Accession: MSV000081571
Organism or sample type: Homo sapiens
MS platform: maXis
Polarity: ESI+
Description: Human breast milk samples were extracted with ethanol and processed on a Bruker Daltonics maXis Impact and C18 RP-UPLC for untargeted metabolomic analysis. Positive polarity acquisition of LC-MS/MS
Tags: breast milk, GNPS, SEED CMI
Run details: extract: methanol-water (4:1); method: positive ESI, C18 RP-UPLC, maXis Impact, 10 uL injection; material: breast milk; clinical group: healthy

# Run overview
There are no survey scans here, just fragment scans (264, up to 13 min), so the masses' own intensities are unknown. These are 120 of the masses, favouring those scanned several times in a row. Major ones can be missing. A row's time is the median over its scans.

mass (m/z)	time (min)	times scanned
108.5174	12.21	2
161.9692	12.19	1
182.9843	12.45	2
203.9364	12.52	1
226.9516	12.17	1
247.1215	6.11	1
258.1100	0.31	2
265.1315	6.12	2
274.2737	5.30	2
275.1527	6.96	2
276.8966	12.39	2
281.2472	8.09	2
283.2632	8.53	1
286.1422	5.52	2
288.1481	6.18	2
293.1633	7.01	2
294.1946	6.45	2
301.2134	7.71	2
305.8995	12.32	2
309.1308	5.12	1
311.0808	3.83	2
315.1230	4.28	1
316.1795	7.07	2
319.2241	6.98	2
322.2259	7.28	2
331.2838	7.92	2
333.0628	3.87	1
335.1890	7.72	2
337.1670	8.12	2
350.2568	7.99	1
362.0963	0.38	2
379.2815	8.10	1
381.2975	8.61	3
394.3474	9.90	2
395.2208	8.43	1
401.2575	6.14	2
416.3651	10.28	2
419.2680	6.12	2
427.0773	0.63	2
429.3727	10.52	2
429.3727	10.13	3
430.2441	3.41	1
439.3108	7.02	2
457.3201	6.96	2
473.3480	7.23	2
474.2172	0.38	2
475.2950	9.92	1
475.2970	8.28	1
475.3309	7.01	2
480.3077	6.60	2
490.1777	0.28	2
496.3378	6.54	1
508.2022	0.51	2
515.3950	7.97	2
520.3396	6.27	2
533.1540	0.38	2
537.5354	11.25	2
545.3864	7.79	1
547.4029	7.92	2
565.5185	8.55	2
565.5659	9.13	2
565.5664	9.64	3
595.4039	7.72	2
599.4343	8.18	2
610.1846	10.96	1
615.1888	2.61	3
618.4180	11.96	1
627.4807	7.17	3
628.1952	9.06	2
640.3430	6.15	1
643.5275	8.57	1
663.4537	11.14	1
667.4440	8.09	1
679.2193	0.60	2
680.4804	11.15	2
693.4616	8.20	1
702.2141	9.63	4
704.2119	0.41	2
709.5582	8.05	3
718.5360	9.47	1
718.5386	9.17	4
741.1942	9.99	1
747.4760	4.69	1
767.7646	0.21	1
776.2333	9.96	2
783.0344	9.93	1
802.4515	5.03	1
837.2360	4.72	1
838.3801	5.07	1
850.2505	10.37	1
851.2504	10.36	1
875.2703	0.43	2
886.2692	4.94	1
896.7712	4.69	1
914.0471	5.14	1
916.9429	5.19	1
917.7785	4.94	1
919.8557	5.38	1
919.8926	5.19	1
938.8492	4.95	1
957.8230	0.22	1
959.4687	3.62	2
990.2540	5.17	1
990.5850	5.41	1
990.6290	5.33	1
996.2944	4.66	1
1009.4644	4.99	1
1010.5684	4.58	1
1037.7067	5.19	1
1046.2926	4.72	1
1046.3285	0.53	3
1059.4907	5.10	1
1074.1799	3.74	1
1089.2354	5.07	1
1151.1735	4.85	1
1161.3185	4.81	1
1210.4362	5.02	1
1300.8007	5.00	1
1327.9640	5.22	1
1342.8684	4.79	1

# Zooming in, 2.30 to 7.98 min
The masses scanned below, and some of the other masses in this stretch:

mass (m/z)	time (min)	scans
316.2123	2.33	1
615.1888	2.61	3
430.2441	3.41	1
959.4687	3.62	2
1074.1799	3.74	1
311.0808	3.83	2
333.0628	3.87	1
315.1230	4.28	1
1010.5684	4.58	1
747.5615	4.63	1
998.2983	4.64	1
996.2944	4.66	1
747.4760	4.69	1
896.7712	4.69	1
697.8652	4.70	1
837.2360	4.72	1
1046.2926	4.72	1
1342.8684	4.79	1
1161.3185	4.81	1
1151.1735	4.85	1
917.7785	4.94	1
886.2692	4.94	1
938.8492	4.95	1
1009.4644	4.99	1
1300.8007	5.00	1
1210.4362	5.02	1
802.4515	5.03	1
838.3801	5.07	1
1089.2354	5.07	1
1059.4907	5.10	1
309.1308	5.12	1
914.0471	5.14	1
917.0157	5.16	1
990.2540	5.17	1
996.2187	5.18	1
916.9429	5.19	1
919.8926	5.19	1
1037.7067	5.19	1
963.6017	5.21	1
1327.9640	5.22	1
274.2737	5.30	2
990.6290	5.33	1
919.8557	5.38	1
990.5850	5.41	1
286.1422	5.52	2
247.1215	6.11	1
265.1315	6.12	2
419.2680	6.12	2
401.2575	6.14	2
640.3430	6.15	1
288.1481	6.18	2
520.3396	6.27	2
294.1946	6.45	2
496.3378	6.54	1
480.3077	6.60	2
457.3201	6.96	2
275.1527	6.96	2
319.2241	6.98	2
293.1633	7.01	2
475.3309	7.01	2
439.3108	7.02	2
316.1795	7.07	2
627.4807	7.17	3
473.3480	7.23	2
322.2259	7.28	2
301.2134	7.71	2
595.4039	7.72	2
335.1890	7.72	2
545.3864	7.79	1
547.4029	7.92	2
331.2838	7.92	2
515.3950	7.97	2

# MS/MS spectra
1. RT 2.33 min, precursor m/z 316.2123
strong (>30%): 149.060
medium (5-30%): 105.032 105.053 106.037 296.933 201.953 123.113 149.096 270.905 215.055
Ion formula probably C16H30NO5+. This scan alone may not settle the call.
Assigned peaks:
149.096 C10H13O+
149.060 C9H9O2+

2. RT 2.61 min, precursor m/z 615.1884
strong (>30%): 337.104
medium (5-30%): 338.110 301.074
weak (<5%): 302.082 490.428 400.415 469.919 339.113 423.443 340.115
Not annotated.

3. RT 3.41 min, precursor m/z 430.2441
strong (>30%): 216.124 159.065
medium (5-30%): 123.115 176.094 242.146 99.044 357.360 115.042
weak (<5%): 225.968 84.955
Ion formula probably C21H36NO8+. This scan alone may not settle the call.
Assigned peaks:
216.124 C10H18NO4+
159.065 C7H11O4+
99.044 C5H7O2+

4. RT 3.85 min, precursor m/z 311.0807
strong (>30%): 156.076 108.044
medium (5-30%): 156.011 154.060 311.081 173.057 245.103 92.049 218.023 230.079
Likely Sulfadimethoxine, COc1cc(NS(=O)(=O)c2ccc(N)cc2)nc(OC)n1 (C12H14N4O4S, [M+H]+). Likely class: Benzene and substituted derivatives.
Possible structures for C12H14N4O4S [M+H]+ (probability):
Sulfadimethoxine, COc1cc(NS(=O)(=O)c2ccc(N)cc2)nc(OC)n1 (0.79)
sulphamoprine, COc1cc(OC)nc(NS(=O)(=O)c2ccc(N)cc2)n1 (0.09)
Sulfadoxine, COc1ncnc(NS(=O)(=O)c2ccc(N)cc2)c1OC (0.05)
not listed (0.07)
Assigned peaks:
311.081 C12H15N4O4S+ precursor
245.103 C12H13N4O2+ loss of H2O2S
218.023 C6H8N3O4S+ (piece *S(=O)(=O)Nc1cc(OC)nc(OC)n1)
156.076 C6H10N3O2+ (piece *Nc1cc(OC)nc(OC)n1)
156.011 C6H6NO2S+ (piece *S(=O)(=O)c1ccc(N)cc1)
154.060 C6H8N3O2+ (piece *Nc1cc(OC)nc(OC)n1)
108.044 C6H6NO+
92.049 C6H6N+ (piece *c1ccc(N)cc1)

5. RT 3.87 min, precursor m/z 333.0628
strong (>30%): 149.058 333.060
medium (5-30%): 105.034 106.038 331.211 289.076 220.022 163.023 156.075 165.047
Elutes with scan 4, and together they fit one molecule, C12H14N4O4S, as [M+H]+ there and [M+Na]+ here. [M+Na]+ of C12H14N4O4S; best candidate, uncertain: Sulfadimethoxine, COc1cc(NS(=O)(=O)c2ccc(N)cc2)nc(OC)n1. Another ion of the same compound would help confirm this.
Assigned peaks:
333.060 C12H14N4NaO4S+ precursor
163.023 C4H4N4NaO2+
149.058 C7H10NaO2+
105.034 C7H5O+

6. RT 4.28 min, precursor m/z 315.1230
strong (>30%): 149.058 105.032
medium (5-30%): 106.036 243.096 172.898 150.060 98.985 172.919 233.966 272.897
Ion formula probably C18H19O5+. Some main peaks are unassigned, so the spectrum may be mixed.

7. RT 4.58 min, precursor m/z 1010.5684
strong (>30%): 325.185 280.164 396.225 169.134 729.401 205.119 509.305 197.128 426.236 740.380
Low-mass fragments fit 169.134 C9H17N2O+.

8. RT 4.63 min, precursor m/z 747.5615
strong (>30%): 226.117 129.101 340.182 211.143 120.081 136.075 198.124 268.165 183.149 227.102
Low-mass fragments fit 120.081 C8H10N+. Commonly read as 120.081 (phenylalanine immonium), though other structures fit.

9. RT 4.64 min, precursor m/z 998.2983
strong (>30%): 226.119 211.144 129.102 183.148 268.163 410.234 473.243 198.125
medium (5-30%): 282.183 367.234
Low-mass fragments fit 129.102 C6H13N2O+.

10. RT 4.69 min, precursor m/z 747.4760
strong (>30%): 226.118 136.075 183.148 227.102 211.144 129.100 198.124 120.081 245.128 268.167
Low-mass fragments fit 120.081 C8H10N+. Commonly read as 120.081 (phenylalanine immonium), though other structures fit.

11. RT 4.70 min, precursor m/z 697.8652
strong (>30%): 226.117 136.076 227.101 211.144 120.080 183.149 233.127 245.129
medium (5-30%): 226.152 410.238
Low-mass fragments fit 136.076 C8H10NO+, 120.080 C8H10N+. Commonly read as 136.076 (tyrosine immonium), 120.080 (phenylalanine immonium), though other structures fit.

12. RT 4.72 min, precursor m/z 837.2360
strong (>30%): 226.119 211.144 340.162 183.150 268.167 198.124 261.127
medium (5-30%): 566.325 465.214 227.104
Unassigned.

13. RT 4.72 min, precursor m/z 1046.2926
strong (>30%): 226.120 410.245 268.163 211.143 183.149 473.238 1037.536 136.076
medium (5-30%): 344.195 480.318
Low-mass fragments fit 136.076 C8H10NO+. Commonly read as 136.076 (tyrosine immonium), though other structures fit.

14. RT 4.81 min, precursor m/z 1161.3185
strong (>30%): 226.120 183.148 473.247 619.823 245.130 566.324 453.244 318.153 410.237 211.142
Unknown.

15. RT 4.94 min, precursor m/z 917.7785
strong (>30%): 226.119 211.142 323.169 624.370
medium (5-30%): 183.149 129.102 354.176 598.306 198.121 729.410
Low-mass fragments fit 129.102 C6H13N2O+.

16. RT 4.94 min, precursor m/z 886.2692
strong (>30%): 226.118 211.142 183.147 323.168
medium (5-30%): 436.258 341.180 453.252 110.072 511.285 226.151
No confident match or formula.

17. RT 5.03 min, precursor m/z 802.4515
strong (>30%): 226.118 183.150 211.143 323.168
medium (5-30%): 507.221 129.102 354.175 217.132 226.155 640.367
Not annotated.

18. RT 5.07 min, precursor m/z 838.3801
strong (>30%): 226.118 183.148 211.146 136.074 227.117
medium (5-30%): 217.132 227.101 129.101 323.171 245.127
No confident match or formula.

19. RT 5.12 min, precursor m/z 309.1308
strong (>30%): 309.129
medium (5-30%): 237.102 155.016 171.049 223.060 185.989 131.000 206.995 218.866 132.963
Ion formula probably C14H22NaO6+. Another ion of the same compound would help confirm this.

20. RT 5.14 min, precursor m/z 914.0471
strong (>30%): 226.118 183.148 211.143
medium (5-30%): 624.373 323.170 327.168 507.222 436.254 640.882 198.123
No annotation.

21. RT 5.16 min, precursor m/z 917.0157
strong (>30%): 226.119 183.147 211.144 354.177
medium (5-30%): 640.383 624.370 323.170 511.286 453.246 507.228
Not annotated.

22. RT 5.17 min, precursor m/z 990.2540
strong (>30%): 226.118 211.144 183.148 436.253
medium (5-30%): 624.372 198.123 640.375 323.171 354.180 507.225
No confident match or formula.

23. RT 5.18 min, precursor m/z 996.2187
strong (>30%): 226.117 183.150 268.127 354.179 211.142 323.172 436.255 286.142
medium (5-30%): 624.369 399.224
No confident match or formula.

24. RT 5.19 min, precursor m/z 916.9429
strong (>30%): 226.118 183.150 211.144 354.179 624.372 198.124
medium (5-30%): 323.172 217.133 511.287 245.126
Unknown.

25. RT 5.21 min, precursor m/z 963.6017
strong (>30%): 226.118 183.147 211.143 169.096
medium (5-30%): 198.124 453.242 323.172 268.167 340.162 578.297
Unassigned.

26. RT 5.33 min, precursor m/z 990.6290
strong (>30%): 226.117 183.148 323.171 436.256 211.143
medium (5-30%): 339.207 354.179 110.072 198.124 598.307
Not annotated.

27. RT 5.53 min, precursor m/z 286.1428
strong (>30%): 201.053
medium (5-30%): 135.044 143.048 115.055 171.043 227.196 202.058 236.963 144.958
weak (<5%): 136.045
Composition C17H20NO3+; not identified further. This scan alone may not settle the call.

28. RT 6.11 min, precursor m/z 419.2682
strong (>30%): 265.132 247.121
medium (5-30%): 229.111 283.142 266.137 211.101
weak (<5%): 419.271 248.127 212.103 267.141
Tentative formulas, best first: C19H39N4O4S+, score 0.10.

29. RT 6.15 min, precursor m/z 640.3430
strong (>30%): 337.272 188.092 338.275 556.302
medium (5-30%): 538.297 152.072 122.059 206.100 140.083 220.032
[M+H]+ of C29H54NO12P; a weak lead is Hexosyl LPE 18:2, CCCCCC=CCC=CCCCCCCCC(=O)OC(CO)COP(=O)(O)OCCNC1OC(CO)C(O)C(O)C1O or something close to it. This scan alone may not settle the call.
Possible structures for C29H54NO12P [M+H]+ (probability):
Hexosyl LPE 18:2, CCCCCC=CCC=CCCCCCCCC(=O)OC(CO)COP(=O)(O)OCCNC1OC(CO)C(O)C(O)C1O (0.26)
CCCCCC=CCC=CCCCCCCCC(=O)OC(CO)COP(=O)(O)OCCNCC1(O)OCC(O)C(O)C1O (0.14)
CCCCCC=CCC=CCCCCCCCC(=O)OCC(O)COP(=O)(O)OCCNCC1(O)OCC(O)C(O)C1O (0.13)
not listed (0.47)
Assigned peaks:
556.302 C28H47NO8P+
538.297 C21H49NO12P+
337.272 C21H37O3+
188.092 C8H14NO4+

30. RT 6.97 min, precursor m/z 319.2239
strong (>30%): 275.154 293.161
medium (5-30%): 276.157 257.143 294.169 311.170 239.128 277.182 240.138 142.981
Composition C18H32NaO3+; not identified further. Another ion of the same compound would help confirm this. Some main peaks are unassigned, so the spectrum may be mixed.

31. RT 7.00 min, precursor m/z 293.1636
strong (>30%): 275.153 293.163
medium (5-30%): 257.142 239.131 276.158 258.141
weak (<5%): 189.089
Tentative formulas, best first: C11H25N4O3S+, score 0.37. Neutral losses: H2O to 275.153, 2 H2O to 257.142, 3 H2O to 239.131.

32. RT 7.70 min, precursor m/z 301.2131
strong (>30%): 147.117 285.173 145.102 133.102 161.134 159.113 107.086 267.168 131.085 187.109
Ion formula probably C18H30NaO2+. This scan alone may not settle the call.

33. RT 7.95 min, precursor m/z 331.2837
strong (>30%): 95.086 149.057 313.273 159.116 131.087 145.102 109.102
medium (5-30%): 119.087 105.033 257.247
Ion formula probably C19H39O4+.

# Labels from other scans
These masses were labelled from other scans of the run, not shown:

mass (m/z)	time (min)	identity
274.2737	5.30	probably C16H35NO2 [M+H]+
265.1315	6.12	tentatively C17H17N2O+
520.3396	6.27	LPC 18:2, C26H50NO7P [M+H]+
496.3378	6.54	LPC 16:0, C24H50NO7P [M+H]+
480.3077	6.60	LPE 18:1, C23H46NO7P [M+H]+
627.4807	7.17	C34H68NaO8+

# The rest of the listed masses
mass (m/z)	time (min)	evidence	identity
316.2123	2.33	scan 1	tentatively C16H30NO5+
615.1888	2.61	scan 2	unknown
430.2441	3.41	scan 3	tentatively C21H36NO8+
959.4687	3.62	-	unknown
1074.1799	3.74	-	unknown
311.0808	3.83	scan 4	likely Sulfadimethoxine, C12H14N4O4S [M+H]+, often an added standard
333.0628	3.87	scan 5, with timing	probably [M+Na]+ of the molecule that gives 311.0808 (likely Sulfadimethoxine), often an added standard
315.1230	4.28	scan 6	tentatively C18H19O5+ (the spectrum may be mixed)
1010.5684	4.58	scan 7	unknown
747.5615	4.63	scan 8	unknown
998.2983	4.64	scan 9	unknown
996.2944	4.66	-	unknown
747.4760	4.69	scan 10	unknown
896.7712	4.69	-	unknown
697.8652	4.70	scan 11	unknown
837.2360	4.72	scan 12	unknown
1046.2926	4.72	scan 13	unknown
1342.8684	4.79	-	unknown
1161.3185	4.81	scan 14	unknown
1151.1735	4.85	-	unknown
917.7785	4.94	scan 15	unknown
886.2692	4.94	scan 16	unknown
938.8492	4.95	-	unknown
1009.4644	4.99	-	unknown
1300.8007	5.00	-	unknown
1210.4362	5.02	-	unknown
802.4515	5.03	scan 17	unknown
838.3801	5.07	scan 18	unknown
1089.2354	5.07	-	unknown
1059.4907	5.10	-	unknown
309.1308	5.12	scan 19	tentatively C14H22NaO6+
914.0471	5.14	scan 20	unknown
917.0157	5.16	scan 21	unknown
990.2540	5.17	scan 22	unknown
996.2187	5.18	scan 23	unknown
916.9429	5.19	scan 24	unknown
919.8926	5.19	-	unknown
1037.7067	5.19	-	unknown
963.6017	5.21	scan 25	unknown
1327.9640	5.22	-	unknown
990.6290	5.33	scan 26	unknown
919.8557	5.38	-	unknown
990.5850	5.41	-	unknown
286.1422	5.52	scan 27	probably C17H20NO3+
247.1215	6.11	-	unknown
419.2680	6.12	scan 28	unknown
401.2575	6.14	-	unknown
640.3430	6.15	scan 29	tentatively Hexosyl LPE 18:2 or an isomer, C29H54NO12P [M+H]+
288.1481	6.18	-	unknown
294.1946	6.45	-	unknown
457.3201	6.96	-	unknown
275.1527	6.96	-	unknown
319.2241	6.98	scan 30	probably C18H32NaO3+ (the spectrum may be mixed)
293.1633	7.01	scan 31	unknown
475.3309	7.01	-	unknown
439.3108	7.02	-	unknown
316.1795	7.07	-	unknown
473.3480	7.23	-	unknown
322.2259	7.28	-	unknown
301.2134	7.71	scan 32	tentatively C18H30NaO2+
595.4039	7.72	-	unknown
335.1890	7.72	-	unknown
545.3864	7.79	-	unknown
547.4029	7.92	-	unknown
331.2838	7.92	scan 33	tentatively C19H39O4+
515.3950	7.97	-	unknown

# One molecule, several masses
- At 3.83 min, 2 masses probably come from one molecule, likely Sulfadimethoxine (C12H14N4O4S), often an added standard: 311.0808 [M+H]+ and 333.0628 [M+Na]+.